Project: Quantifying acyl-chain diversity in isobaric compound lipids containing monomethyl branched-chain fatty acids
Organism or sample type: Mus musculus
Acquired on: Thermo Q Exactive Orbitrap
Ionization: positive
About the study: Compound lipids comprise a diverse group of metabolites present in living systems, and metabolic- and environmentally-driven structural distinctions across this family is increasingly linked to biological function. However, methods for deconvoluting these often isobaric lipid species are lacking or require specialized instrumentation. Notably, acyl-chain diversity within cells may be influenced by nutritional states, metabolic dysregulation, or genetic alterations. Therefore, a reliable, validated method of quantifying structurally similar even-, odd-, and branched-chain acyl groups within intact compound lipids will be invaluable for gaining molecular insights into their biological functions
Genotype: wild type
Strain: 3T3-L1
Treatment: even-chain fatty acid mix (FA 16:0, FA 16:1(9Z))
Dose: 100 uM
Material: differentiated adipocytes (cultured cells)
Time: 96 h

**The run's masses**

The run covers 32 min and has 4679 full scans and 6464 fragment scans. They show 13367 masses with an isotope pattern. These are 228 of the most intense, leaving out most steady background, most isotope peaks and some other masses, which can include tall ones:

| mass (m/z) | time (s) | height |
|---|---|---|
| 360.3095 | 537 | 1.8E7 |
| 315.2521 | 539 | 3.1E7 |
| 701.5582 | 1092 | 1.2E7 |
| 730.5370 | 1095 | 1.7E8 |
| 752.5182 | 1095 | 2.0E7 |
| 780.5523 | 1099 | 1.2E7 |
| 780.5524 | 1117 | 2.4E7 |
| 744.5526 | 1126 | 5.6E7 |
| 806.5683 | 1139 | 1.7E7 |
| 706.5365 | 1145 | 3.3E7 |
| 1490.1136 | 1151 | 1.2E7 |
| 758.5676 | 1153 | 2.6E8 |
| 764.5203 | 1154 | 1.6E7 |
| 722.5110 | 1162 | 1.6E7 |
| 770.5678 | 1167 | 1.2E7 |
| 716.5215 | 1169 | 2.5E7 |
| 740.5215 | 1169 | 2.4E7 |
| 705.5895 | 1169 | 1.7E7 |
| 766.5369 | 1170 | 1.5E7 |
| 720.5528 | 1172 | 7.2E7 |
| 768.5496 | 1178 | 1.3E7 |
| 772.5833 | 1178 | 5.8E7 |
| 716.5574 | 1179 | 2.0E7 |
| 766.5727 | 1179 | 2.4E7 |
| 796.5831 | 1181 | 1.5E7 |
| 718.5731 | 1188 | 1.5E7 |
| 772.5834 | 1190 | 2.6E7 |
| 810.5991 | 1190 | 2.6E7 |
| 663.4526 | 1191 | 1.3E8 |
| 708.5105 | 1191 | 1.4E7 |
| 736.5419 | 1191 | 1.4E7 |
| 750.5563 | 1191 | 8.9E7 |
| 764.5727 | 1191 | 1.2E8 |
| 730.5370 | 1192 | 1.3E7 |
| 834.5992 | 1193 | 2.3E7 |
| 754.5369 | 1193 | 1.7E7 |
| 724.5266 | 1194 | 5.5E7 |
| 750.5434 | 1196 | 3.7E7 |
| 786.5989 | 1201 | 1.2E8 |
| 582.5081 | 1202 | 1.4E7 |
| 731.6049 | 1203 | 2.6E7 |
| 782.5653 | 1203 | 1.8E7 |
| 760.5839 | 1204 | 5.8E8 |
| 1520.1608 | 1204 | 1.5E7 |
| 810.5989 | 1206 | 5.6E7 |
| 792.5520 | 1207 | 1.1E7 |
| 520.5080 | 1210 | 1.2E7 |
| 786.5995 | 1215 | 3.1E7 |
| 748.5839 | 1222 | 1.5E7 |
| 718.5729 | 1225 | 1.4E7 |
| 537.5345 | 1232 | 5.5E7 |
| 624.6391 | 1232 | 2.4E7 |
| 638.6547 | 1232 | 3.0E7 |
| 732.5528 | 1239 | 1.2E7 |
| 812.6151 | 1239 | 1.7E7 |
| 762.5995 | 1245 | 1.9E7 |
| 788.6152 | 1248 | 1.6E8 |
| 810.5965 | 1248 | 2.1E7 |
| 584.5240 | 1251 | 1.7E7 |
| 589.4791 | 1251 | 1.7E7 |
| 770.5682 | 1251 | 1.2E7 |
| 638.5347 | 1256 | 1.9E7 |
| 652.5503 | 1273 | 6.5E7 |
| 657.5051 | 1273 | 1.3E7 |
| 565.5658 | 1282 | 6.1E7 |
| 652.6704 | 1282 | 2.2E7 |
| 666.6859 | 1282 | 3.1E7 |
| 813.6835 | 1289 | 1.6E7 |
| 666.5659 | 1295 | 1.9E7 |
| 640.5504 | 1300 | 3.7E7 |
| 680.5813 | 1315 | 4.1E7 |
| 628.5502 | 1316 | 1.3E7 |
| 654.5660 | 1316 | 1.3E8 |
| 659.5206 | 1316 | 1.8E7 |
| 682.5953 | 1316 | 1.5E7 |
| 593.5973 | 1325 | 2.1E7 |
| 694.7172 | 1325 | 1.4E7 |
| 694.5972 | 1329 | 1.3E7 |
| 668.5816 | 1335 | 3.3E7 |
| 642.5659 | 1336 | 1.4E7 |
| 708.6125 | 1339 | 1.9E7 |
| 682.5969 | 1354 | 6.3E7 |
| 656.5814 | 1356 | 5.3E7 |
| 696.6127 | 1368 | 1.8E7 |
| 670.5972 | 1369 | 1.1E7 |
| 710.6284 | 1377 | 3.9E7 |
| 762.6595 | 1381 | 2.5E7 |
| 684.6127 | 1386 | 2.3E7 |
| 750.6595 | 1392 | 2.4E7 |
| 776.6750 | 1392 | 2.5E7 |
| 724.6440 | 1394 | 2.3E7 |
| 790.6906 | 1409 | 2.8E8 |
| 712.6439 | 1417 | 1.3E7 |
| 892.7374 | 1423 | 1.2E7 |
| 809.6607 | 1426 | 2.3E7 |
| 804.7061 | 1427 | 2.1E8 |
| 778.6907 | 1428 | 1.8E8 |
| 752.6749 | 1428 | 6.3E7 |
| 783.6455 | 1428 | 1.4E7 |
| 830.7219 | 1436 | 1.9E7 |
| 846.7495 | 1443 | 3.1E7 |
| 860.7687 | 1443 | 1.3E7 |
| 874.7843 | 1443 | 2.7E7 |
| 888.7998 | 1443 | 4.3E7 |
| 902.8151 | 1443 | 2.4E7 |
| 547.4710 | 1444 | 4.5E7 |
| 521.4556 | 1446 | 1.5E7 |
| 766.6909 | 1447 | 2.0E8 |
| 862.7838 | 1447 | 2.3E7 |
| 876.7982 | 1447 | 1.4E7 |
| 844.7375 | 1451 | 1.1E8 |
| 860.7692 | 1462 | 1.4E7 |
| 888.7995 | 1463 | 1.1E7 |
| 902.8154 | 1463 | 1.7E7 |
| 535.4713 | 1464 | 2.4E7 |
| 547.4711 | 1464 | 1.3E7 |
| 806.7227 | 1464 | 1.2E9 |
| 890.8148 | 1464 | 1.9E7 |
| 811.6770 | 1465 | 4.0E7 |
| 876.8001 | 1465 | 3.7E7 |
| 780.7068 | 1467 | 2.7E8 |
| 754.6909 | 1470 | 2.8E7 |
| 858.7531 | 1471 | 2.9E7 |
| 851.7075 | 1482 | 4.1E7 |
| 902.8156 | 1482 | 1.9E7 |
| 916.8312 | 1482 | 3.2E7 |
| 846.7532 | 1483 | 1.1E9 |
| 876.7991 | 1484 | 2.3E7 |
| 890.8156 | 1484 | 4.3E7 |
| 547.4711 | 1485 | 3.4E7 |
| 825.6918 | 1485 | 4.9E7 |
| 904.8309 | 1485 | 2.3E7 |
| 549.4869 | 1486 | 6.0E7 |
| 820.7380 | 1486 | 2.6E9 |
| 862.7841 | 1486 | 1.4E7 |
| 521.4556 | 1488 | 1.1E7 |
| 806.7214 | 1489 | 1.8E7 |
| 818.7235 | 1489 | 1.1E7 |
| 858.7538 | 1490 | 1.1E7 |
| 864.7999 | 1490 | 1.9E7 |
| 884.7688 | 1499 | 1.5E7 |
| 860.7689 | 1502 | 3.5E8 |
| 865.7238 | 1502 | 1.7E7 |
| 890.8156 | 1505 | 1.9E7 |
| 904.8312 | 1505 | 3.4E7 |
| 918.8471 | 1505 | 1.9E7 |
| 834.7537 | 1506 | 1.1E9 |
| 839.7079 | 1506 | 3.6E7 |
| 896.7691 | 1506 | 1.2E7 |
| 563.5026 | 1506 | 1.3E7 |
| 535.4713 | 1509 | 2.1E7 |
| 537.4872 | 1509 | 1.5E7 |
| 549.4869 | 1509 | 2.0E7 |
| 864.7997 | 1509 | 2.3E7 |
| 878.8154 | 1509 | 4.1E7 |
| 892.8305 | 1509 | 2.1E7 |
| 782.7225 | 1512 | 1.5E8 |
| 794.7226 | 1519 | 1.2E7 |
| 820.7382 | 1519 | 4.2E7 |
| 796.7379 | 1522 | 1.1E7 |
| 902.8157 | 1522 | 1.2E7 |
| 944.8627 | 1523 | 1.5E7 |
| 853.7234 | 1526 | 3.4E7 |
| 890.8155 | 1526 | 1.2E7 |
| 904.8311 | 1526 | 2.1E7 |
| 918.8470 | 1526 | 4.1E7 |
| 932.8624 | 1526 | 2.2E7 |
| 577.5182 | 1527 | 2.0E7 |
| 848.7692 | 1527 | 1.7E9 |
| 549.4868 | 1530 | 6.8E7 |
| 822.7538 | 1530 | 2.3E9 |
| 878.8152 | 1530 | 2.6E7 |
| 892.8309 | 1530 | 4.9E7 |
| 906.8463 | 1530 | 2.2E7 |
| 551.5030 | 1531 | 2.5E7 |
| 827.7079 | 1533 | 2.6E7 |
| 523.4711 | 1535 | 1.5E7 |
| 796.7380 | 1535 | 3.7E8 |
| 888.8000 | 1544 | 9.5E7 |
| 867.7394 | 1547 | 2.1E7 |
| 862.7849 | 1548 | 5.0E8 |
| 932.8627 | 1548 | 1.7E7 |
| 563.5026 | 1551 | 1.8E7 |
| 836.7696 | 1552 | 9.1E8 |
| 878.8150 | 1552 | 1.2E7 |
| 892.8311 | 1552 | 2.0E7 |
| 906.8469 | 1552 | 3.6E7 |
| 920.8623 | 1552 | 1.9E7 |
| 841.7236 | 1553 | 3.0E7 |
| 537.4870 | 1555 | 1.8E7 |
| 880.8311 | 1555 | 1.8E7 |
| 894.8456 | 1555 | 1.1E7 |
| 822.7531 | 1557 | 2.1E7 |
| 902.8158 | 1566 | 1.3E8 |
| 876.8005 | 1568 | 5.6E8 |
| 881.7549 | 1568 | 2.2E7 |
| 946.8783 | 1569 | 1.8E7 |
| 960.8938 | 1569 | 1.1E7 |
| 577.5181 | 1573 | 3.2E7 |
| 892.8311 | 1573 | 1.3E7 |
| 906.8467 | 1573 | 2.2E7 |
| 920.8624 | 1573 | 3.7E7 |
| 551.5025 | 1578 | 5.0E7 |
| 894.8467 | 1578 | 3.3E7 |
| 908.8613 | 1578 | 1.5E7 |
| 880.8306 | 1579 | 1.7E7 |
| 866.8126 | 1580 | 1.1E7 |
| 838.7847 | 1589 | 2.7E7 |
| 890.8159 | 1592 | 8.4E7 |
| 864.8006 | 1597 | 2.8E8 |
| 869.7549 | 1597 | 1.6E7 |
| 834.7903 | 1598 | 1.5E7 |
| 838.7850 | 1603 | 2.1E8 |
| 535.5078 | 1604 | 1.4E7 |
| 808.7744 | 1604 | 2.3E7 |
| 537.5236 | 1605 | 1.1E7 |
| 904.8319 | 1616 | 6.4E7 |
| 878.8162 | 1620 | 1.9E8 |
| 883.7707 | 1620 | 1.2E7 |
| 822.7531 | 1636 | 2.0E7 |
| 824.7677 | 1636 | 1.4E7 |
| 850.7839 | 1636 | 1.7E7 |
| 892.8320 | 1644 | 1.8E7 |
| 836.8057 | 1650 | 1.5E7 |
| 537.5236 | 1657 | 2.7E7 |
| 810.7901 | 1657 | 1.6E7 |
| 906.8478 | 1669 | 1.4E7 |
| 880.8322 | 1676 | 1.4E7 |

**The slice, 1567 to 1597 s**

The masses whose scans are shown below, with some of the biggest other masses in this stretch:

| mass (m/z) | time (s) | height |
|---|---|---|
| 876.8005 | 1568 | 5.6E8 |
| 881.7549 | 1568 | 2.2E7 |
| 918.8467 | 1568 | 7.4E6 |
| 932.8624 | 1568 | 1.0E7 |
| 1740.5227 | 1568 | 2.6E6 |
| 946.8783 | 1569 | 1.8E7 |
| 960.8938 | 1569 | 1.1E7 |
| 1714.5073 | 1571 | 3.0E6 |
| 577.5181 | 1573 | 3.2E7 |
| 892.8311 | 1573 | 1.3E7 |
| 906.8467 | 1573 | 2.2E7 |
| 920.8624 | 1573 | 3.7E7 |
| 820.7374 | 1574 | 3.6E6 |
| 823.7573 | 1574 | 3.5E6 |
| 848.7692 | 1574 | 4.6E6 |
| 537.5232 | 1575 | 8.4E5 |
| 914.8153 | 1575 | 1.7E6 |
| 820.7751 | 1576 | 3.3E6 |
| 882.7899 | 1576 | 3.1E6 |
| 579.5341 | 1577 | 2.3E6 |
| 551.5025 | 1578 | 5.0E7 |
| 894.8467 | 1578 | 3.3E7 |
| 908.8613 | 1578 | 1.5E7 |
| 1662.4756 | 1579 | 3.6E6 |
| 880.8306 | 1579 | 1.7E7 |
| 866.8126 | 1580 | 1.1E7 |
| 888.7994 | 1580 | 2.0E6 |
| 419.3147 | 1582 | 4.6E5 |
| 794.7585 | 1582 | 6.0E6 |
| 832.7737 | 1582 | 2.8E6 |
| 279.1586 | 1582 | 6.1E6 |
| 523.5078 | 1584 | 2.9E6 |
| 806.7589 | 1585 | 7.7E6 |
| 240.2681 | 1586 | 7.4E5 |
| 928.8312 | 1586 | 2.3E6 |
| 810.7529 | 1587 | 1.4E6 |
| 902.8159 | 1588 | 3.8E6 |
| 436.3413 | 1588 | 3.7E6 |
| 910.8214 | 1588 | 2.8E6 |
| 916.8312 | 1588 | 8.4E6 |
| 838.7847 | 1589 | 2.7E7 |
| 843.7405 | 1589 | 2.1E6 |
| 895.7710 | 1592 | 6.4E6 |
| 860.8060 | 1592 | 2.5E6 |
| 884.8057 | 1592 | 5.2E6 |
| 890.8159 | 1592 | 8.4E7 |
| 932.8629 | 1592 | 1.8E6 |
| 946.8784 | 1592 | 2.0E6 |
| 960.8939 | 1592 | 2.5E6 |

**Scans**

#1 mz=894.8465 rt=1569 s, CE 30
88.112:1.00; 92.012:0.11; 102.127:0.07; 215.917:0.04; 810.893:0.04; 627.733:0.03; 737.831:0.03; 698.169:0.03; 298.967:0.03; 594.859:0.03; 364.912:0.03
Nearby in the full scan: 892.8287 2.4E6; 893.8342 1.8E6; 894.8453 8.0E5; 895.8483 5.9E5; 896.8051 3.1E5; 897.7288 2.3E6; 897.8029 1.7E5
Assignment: Ion formula probably C56H112NO6+. This scan alone may not settle the call.

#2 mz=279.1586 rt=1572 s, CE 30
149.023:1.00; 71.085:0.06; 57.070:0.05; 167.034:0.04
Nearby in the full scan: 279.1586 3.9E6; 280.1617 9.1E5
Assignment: [M+H]+ of C16H22O4; best candidate, uncertain: MEHP, CCCCC(CC)COC(=O)c1ccccc1C(=O)O.
Possible structures for C16H22O4 [M+H]+ (probability): MEHP, CCCCC(CC)COC(=O)c1ccccc1C(=O)O: 0.66; Octyl hydrogen phthalate, CCCCCCCCOC(=O)c1ccccc1C(=O)O: 0.04; other: 0.30
Fragment ions: 57.070 = C4H9+; 71.085 = C5H11+; 149.023 = C8H5O3+

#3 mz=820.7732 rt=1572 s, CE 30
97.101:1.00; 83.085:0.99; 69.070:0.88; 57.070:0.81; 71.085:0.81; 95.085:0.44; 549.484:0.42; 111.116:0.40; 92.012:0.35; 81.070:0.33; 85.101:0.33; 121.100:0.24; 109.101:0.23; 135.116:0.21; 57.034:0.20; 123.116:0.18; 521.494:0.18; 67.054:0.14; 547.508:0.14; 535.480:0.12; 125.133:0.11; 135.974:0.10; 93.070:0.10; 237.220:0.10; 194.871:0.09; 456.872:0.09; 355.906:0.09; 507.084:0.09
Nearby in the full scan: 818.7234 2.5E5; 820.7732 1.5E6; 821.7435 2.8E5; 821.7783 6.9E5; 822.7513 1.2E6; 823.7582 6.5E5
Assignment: Ion formula probably C52H102NO5+.
Fragment ions: 57.034 = C3H5O+; 57.070 = C4H9+; 67.054 = C5H7+; 69.070 = C5H9+; 71.085 = C5H11+; 81.070 = C6H9+; 83.085 = C6H11+; 85.101 = C6H13+; 93.070 = C7H9+; 95.085 = C7H11+; 97.101 = C7H13+; 109.101 = C8H13+; 111.116 = C8H15+; 121.100 = C9H13+; 123.116 = C9H15+; 125.133 = C9H17+; 135.116 = C10H15+; 547.508 = C36H67O3+; 549.484 = C35H65O4+

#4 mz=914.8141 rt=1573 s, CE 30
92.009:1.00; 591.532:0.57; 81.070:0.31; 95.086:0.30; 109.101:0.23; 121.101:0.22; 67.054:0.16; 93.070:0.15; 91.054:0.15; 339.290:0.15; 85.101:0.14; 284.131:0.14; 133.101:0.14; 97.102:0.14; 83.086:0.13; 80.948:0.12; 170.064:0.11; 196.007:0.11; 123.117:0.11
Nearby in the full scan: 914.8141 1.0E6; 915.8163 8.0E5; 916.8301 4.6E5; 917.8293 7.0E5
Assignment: Ion formula probably C58H108NO6+.
Fragment ions: 67.054 = C5H7+; 81.070 = C6H9+; 83.086 = C6H11+; 85.101 = C6H13+; 91.054 = C7H7+; 93.070 = C7H9+; 95.086 = C7H11+; 97.102 = C7H13+; 109.101 = C8H13+; 121.101 = C9H13+; 123.117 = C9H15+; 133.101 = C10H13+; 591.532 = C38H71O4+

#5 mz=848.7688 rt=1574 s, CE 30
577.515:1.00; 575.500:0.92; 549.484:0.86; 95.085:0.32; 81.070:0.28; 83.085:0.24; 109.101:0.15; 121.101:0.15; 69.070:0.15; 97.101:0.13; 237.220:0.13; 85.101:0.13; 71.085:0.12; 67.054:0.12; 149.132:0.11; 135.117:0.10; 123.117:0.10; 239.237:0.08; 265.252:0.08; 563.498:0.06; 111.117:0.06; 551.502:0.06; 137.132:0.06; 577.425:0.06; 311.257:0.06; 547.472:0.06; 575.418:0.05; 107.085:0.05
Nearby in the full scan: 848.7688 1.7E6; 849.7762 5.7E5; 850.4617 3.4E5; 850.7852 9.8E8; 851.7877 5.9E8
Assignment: Level 3: TG 50:2 | C53H98O6 | [M+NH4]+.
Fragment ions: 67.054 = C5H7+; 69.070 = C5H9+; 71.085 = C5H11+; 81.070 = C6H9+; 83.085 = C6H11+; 85.101 = C6H13+; 95.085 = C7H11+; 97.101 = C7H13+; 107.085 = C8H11+; 109.101 = C8H13+; 111.117 = C8H15+; 121.101 = C9H13+; 123.117 = C9H15+; 135.117 = C10H15+; 137.132 = C10H17+; 149.132 = C11H17+; 237.220 = C16H29O+; 239.237 = C16H31O+; 265.252 = C18H33O+; 311.257 = C19H35O3+; 547.472 = C35H63O4+; 551.502 = C35H67O4+; 575.500 = C37H67O4+

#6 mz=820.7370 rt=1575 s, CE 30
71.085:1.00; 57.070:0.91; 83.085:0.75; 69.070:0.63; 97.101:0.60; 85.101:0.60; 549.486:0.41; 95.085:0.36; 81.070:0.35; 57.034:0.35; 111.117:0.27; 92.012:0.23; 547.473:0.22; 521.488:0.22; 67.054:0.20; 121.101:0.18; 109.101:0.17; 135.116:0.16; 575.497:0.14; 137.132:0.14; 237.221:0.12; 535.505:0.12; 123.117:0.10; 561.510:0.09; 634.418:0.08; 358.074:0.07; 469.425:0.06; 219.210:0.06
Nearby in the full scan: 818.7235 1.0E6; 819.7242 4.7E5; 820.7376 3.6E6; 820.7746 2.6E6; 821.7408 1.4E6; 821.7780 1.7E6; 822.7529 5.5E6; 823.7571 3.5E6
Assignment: [M+NH4]+ of TG 48:2, C51H94O6 (rule-based lipid annotation).
Fragment ions: 57.034 = C3H5O+; 57.070 = C4H9+; 67.054 = C5H7+; 69.070 = C5H9+; 71.085 = C5H11+; 81.070 = C6H9+; 83.085 = C6H11+; 85.101 = C6H13+; 95.085 = C7H11+; 97.101 = C7H13+; 109.101 = C8H13+; 111.117 = C8H15+; 121.101 = C9H13+; 123.117 = C9H15+; 135.116 = C10H15+; 137.132 = C10H17+; 219.210 = C16H27+; 237.221 = C16H29O+; 469.425 = C29H57O4+; 549.486 = C35H65O4+

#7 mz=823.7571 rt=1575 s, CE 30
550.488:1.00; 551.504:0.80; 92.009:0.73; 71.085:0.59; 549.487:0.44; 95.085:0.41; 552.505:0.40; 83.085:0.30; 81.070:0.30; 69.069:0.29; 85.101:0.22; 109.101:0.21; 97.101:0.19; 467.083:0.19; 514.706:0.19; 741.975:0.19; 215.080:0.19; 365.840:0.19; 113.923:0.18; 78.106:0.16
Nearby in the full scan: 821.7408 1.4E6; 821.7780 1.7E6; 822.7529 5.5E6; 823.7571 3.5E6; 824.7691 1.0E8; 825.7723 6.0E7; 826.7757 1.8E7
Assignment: Ion formula C51H100NO6+; adduct and structure open. What was isolated is the M+1 isotope of that ion.

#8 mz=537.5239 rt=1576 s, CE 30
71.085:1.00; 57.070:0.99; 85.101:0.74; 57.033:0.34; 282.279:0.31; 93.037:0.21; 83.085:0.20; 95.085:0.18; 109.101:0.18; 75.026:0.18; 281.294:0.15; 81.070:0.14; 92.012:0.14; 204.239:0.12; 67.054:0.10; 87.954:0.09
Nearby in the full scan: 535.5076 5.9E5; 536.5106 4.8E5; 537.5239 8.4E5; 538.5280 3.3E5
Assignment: Ion formula probably C35H69O3+.
Fragment ions: 57.033 = C3H5O+; 57.070 = C4H9+; 67.054 = C5H7+; 71.085 = C5H11+; 81.070 = C6H9+; 83.085 = C6H11+; 85.101 = C6H13+; 95.085 = C7H11+; 109.101 = C8H13+

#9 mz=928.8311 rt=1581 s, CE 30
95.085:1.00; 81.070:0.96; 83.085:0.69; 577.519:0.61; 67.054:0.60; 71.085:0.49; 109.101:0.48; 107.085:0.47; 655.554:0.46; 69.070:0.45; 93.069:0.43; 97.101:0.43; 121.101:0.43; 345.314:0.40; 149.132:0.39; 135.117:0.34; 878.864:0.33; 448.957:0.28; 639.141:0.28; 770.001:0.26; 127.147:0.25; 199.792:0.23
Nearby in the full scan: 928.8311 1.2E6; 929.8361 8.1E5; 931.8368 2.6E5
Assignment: Ion formula probably C59H110NO6+.
Fragment ions: 67.054 = C5H7+; 69.070 = C5H9+; 71.085 = C5H11+; 81.070 = C6H9+; 83.085 = C6H11+; 93.069 = C7H9+; 95.085 = C7H11+; 97.101 = C7H13+; 107.085 = C8H11+; 109.101 = C8H13+; 121.101 = C9H13+; 127.147 = C9H19+; 135.117 = C10H15+; 149.132 = C11H17+; 345.314 = C24H41O+; 577.519 = C37H69O4+

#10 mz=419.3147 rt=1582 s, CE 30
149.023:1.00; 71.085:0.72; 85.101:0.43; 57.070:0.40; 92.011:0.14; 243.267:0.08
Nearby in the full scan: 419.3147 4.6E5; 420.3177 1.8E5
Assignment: Ion formula C26H43O4+; adduct and structure open.
Fragment ions: 57.070 = C4H9+; 71.085 = C5H11+; 85.101 = C6H13+; 149.023 = C8H5O3+; 243.267 = C16H35O+

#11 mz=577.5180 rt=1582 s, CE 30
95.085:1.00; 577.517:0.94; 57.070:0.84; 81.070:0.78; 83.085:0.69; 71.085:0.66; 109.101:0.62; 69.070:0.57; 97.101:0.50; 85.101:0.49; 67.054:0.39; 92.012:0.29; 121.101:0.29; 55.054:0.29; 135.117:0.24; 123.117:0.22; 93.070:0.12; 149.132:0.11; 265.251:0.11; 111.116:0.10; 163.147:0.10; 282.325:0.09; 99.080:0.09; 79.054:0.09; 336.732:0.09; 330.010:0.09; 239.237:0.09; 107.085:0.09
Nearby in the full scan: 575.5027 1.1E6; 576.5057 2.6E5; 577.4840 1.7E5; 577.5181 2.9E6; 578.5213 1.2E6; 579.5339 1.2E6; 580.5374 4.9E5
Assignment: Ion formula C37H69O4+; adduct and structure open. Class: Glycerolipids.
Fragment ions: 55.054 = C4H7+; 57.070 = C4H9+; 67.054 = C5H7+; 69.070 = C5H9+; 71.085 = C5H11+; 79.054 = C6H7+; 81.070 = C6H9+; 83.085 = C6H11+; 85.101 = C6H13+; 93.070 = C7H9+; 95.085 = C7H11+; 97.101 = C7H13+; 99.080 = C6H11O+; 107.085 = C8H11+; 109.101 = C8H13+; 111.116 = C8H15+; 121.101 = C9H13+; 123.117 = C9H15+; 135.117 = C10H15+; 149.132 = C11H17+; 163.147 = C12H19+; 239.237 = C16H31O+; 577.517 = precursor

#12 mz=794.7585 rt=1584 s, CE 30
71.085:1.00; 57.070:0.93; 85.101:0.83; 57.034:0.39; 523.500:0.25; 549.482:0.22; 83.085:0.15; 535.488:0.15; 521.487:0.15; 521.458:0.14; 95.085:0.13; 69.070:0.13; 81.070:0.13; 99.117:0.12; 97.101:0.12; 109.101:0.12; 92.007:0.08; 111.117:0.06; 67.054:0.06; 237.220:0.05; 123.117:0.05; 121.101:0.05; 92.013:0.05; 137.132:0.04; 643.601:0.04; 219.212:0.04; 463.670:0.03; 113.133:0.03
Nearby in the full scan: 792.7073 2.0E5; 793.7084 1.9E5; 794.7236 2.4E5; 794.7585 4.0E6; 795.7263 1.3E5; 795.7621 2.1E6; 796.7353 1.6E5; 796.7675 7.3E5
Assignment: Likely formula C50H96O5 ([M+NH4]+, ion C50H100NO5+).
Fragment ions: 57.034 = C3H5O+; 57.070 = C4H9+; 67.054 = C5H7+; 69.070 = C5H9+; 71.085 = C5H11+; 81.070 = C6H9+; 83.085 = C6H11+; 85.101 = C6H13+; 95.085 = C7H11+; 97.101 = C7H13+; 99.117 = C7H15+; 109.101 = C8H13+; 111.117 = C8H15+; 121.101 = C9H13+; 123.117 = C9H15+; 137.132 = C10H17+; 237.220 = C16H29O+

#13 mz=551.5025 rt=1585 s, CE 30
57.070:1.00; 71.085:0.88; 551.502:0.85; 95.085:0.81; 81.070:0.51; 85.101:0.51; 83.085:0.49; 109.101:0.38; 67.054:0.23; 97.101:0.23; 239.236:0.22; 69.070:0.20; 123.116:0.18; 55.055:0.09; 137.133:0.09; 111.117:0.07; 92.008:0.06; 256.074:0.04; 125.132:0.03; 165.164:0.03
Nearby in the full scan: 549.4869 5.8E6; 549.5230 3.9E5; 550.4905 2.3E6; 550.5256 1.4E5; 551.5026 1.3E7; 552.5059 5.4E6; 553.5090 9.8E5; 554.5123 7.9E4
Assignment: Ion formula C35H67O4+; adduct and structure open. Class: Glycerolipids.
Fragment ions: 55.055 = C4H7+; 57.070 = C4H9+; 67.054 = C5H7+; 69.070 = C5H9+; 71.085 = C5H11+; 81.070 = C6H9+; 83.085 = C6H11+; 85.101 = C6H13+; 95.085 = C7H11+; 97.101 = C7H13+; 109.101 = C8H13+; 111.117 = C8H15+; 123.116 = C9H15+; 137.133 = C10H17+; 239.236 = C16H31O+; 551.502 = precursor

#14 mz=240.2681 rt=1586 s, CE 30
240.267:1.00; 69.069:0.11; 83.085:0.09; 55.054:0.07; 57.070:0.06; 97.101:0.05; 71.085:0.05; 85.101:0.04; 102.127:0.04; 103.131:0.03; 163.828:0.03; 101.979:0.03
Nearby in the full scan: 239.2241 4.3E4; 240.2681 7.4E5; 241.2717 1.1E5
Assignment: Ion formula C16H34N+; adduct and structure open.
Fragment ions: 55.054 = C4H7+; 57.070 = C4H9+; 69.069 = C5H9+; 71.085 = C5H11+; 83.085 = C6H11+; 85.101 = C6H13+; 97.101 = C7H13+; 102.127 = C6H16N+; 240.267 = precursor

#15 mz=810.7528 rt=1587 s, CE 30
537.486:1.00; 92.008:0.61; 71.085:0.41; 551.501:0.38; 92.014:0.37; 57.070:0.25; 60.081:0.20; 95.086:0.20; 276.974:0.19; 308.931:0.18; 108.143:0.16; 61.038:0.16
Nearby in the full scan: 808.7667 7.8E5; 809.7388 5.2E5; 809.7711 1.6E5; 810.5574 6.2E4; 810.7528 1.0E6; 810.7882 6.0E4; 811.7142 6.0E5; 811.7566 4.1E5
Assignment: Ion formula C50H100NO6+; adduct and structure open. Class: Glycerolipids.
Fragment ions: 57.070 = C4H9+; 71.085 = C5H11+; 95.086 = C7H11+; 537.486 = C34H65O4+; 551.501 = C35H67O4+

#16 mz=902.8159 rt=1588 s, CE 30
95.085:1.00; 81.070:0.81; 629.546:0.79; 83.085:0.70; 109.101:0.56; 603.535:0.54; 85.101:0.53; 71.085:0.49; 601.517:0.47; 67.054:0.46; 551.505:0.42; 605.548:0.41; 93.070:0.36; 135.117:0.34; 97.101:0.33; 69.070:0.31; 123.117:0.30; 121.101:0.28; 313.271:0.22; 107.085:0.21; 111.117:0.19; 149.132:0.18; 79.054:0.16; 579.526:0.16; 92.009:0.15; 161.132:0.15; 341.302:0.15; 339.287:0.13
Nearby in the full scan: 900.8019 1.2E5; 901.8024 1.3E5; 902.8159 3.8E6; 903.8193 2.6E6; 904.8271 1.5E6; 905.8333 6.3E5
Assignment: triacylglycerol; TG 54:3; C57H104O6; [M+NH4]+. Only the total of carbons and double bonds is known.
Fragment ions: 67.054 = C5H7+; 69.070 = C5H9+; 71.085 = C5H11+; 79.054 = C6H7+; 81.070 = C6H9+; 83.085 = C6H11+; 85.101 = C6H13+; 93.070 = C7H9+; 95.085 = C7H11+; 97.101 = C7H13+; 107.085 = C8H11+; 109.101 = C8H13+; 111.117 = C8H15+; 121.101 = C9H13+; 123.117 = C9H15+; 135.117 = C10H15+; 149.132 = C11H17+; 161.132 = C12H17+; 601.517 = C39H69O4+; 603.535 = C39H71O4+; 605.548 = C39H73O4+

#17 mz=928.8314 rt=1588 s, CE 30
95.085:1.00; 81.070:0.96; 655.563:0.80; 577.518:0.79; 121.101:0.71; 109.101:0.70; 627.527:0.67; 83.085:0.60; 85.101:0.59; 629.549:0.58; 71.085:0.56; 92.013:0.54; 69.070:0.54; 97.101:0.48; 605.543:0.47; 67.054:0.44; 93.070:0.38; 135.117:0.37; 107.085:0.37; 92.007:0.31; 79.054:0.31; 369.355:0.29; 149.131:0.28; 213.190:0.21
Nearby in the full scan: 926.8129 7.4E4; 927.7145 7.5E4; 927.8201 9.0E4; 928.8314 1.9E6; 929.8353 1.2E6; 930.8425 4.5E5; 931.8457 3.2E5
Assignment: Ion formula C59H110NO6+; adduct and structure open.
Fragment ions: 67.054 = C5H7+; 69.070 = C5H9+; 71.085 = C5H11+; 79.054 = C6H7+; 81.070 = C6H9+; 83.085 = C6H11+; 85.101 = C6H13+; 93.070 = C7H9+; 95.085 = C7H11+; 97.101 = C7H13+; 107.085 = C8H11+; 109.101 = C8H13+; 121.101 = C9H13+; 135.117 = C10H15+; 149.131 = C11H17+; 577.518 = C37H69O4+; 629.549 = C41H73O4+; 655.563 = C43H75O4+

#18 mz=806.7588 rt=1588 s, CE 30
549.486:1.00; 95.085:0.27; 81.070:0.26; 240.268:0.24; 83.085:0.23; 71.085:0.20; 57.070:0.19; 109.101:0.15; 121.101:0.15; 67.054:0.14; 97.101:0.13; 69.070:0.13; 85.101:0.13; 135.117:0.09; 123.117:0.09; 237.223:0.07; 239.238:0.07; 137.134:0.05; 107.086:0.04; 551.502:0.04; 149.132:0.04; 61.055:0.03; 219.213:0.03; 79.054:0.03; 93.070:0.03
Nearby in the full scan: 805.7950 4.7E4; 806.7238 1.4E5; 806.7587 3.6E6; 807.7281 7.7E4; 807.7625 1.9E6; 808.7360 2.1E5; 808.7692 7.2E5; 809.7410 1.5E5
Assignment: Ion formula C51H100NO5+; adduct and structure open.
Fragment ions: 57.070 = C4H9+; 67.054 = C5H7+; 69.070 = C5H9+; 71.085 = C5H11+; 81.070 = C6H9+; 83.085 = C6H11+; 85.101 = C6H13+; 95.085 = C7H11+; 97.101 = C7H13+; 107.086 = C8H11+; 109.101 = C8H13+; 121.101 = C9H13+; 123.117 = C9H15+; 135.117 = C10H15+; 240.268 = C16H34N+; 549.486 = C35H65O4+; 551.502 = C35H67O4+

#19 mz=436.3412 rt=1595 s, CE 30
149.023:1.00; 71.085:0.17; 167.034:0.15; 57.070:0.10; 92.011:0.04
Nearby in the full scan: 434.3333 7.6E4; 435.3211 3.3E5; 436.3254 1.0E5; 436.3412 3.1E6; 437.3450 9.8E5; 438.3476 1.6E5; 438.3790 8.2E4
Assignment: Likely formula C26H42O4 ([M+NH4]+, ion C26H46NO4+). Class: Benzene and substituted derivatives.
Possible structures for C26H42O4 [M+NH4]+ (probability): Dinonyl phthalate, CCCCCCCCCOC(=O)c1ccccc1C(=O)OCCCCCCCCC: 0.11; Octyl decyl phthalate, CCCCCCCCCCOC(=O)c1ccccc1C(=O)OCCCCCCCC: 0.05; 1-O-heptyl 2-O-undecyl benzene-1,2-dicarboxylate, CCCCCCCCCCCOC(=O)c1ccccc1C(=O)OCCCCCCC: 0.04; bis(2-ethylheptyl) benzene-1,2-dicarboxylate, CCCCCC(CC)COC(=O)c1ccccc1C(=O)OCC(CC)CCCCC: 0.03; other: 0.77
Fragment ions: 57.070 = C4H9+; 71.085 = C5H11+; 149.023 = C8H5O3+; 167.034 = C8H7O4+

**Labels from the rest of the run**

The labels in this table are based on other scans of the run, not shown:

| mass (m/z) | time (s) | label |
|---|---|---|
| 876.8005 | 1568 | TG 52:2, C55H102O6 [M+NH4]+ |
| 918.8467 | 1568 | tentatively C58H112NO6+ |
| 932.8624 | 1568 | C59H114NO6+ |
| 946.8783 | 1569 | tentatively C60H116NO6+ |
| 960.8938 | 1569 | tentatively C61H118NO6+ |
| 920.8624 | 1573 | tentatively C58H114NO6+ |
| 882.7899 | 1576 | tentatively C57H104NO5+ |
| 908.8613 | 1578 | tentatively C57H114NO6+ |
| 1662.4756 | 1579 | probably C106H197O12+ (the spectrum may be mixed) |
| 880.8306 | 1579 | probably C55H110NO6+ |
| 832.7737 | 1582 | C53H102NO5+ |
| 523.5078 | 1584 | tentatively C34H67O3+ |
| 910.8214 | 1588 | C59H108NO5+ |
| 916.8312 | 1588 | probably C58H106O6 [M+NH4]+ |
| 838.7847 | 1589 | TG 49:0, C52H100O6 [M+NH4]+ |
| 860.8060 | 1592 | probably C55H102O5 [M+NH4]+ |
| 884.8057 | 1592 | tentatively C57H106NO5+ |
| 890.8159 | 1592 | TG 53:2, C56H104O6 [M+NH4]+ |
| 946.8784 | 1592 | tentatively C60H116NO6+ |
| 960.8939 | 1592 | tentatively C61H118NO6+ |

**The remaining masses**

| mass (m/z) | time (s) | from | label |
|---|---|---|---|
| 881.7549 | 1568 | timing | probably [M+Na]+ of the molecule that gives 876.8005 (TG 52:2) |
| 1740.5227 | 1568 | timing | probably [2M+Na]+ of the molecule that gives 876.8005 (TG 52:2) |
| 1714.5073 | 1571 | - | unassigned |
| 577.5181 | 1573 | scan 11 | C37H69O4+ |
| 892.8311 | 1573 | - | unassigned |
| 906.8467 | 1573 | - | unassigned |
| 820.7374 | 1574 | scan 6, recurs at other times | TG 48:2, C51H94O6 [M+NH4]+ (perhaps background, or a peak's tail) |
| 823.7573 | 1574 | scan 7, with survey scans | probably an isotope peak of 822.7527 |
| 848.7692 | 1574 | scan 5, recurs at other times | TG 50:2, C53H98O6 [M+NH4]+ (perhaps background, or a peak's tail) |
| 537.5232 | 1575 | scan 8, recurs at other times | tentatively C35H69O3+ (perhaps background, or a peak's tail) |
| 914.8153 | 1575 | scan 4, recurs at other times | tentatively C58H108NO6+ (perhaps background, or a peak's tail) |
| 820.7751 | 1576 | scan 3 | tentatively C52H102NO5+ |
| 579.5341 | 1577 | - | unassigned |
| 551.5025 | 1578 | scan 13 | C35H67O4+ |
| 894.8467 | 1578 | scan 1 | tentatively C56H112NO6+ |
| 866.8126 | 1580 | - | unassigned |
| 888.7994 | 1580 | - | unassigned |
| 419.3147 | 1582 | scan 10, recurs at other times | C26H43O4+ (perhaps background, or a peak's tail) |
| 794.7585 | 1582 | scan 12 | probably C50H96O5 [M+NH4]+ |
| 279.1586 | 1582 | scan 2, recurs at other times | tentatively MEHP, C16H22O4 [M+H]+, usually a lab contaminant (perhaps background, or a peak's tail) |
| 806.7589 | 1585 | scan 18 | C51H100NO5+ |
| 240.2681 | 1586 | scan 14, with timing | C16H34N+, probably an in-source fragment of the molecule that gives 806.7589 (C51H100NO5+) |
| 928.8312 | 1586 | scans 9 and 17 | tentatively C59H110NO6+ |
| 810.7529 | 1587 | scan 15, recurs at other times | C50H100NO6+ (perhaps background, or a peak's tail) |
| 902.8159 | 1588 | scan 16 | TG 54:3, C57H104O6 [M+NH4]+ |
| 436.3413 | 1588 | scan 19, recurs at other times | probably C26H42O4 [M+NH4]+ (perhaps background, or a peak's tail) |
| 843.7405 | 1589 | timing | probably [M+Na]+ of the molecule that gives 838.7847 (TG 49:0) |
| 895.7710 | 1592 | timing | probably [M+Na]+ of the molecule that gives 890.8159 (TG 53:2) |
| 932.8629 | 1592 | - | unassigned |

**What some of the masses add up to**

- At 1568 s, 3 masses probably come from one molecule, TG 52:2 (C55H102O6): 876.8005 [M+NH4]+, 881.7549 [M+Na]+ and 1740.5227 [2M+Na]+.
- At 1589 s, 2 masses probably come from one molecule, TG 49:0 (C52H100O6): 838.7847 [M+NH4]+ and 843.7405 [M+Na]+.
- At 1592 s, 2 masses probably come from one molecule, TG 53:2 (C56H104O6): 890.8159 [M+NH4]+ and 895.7710 [M+Na]+.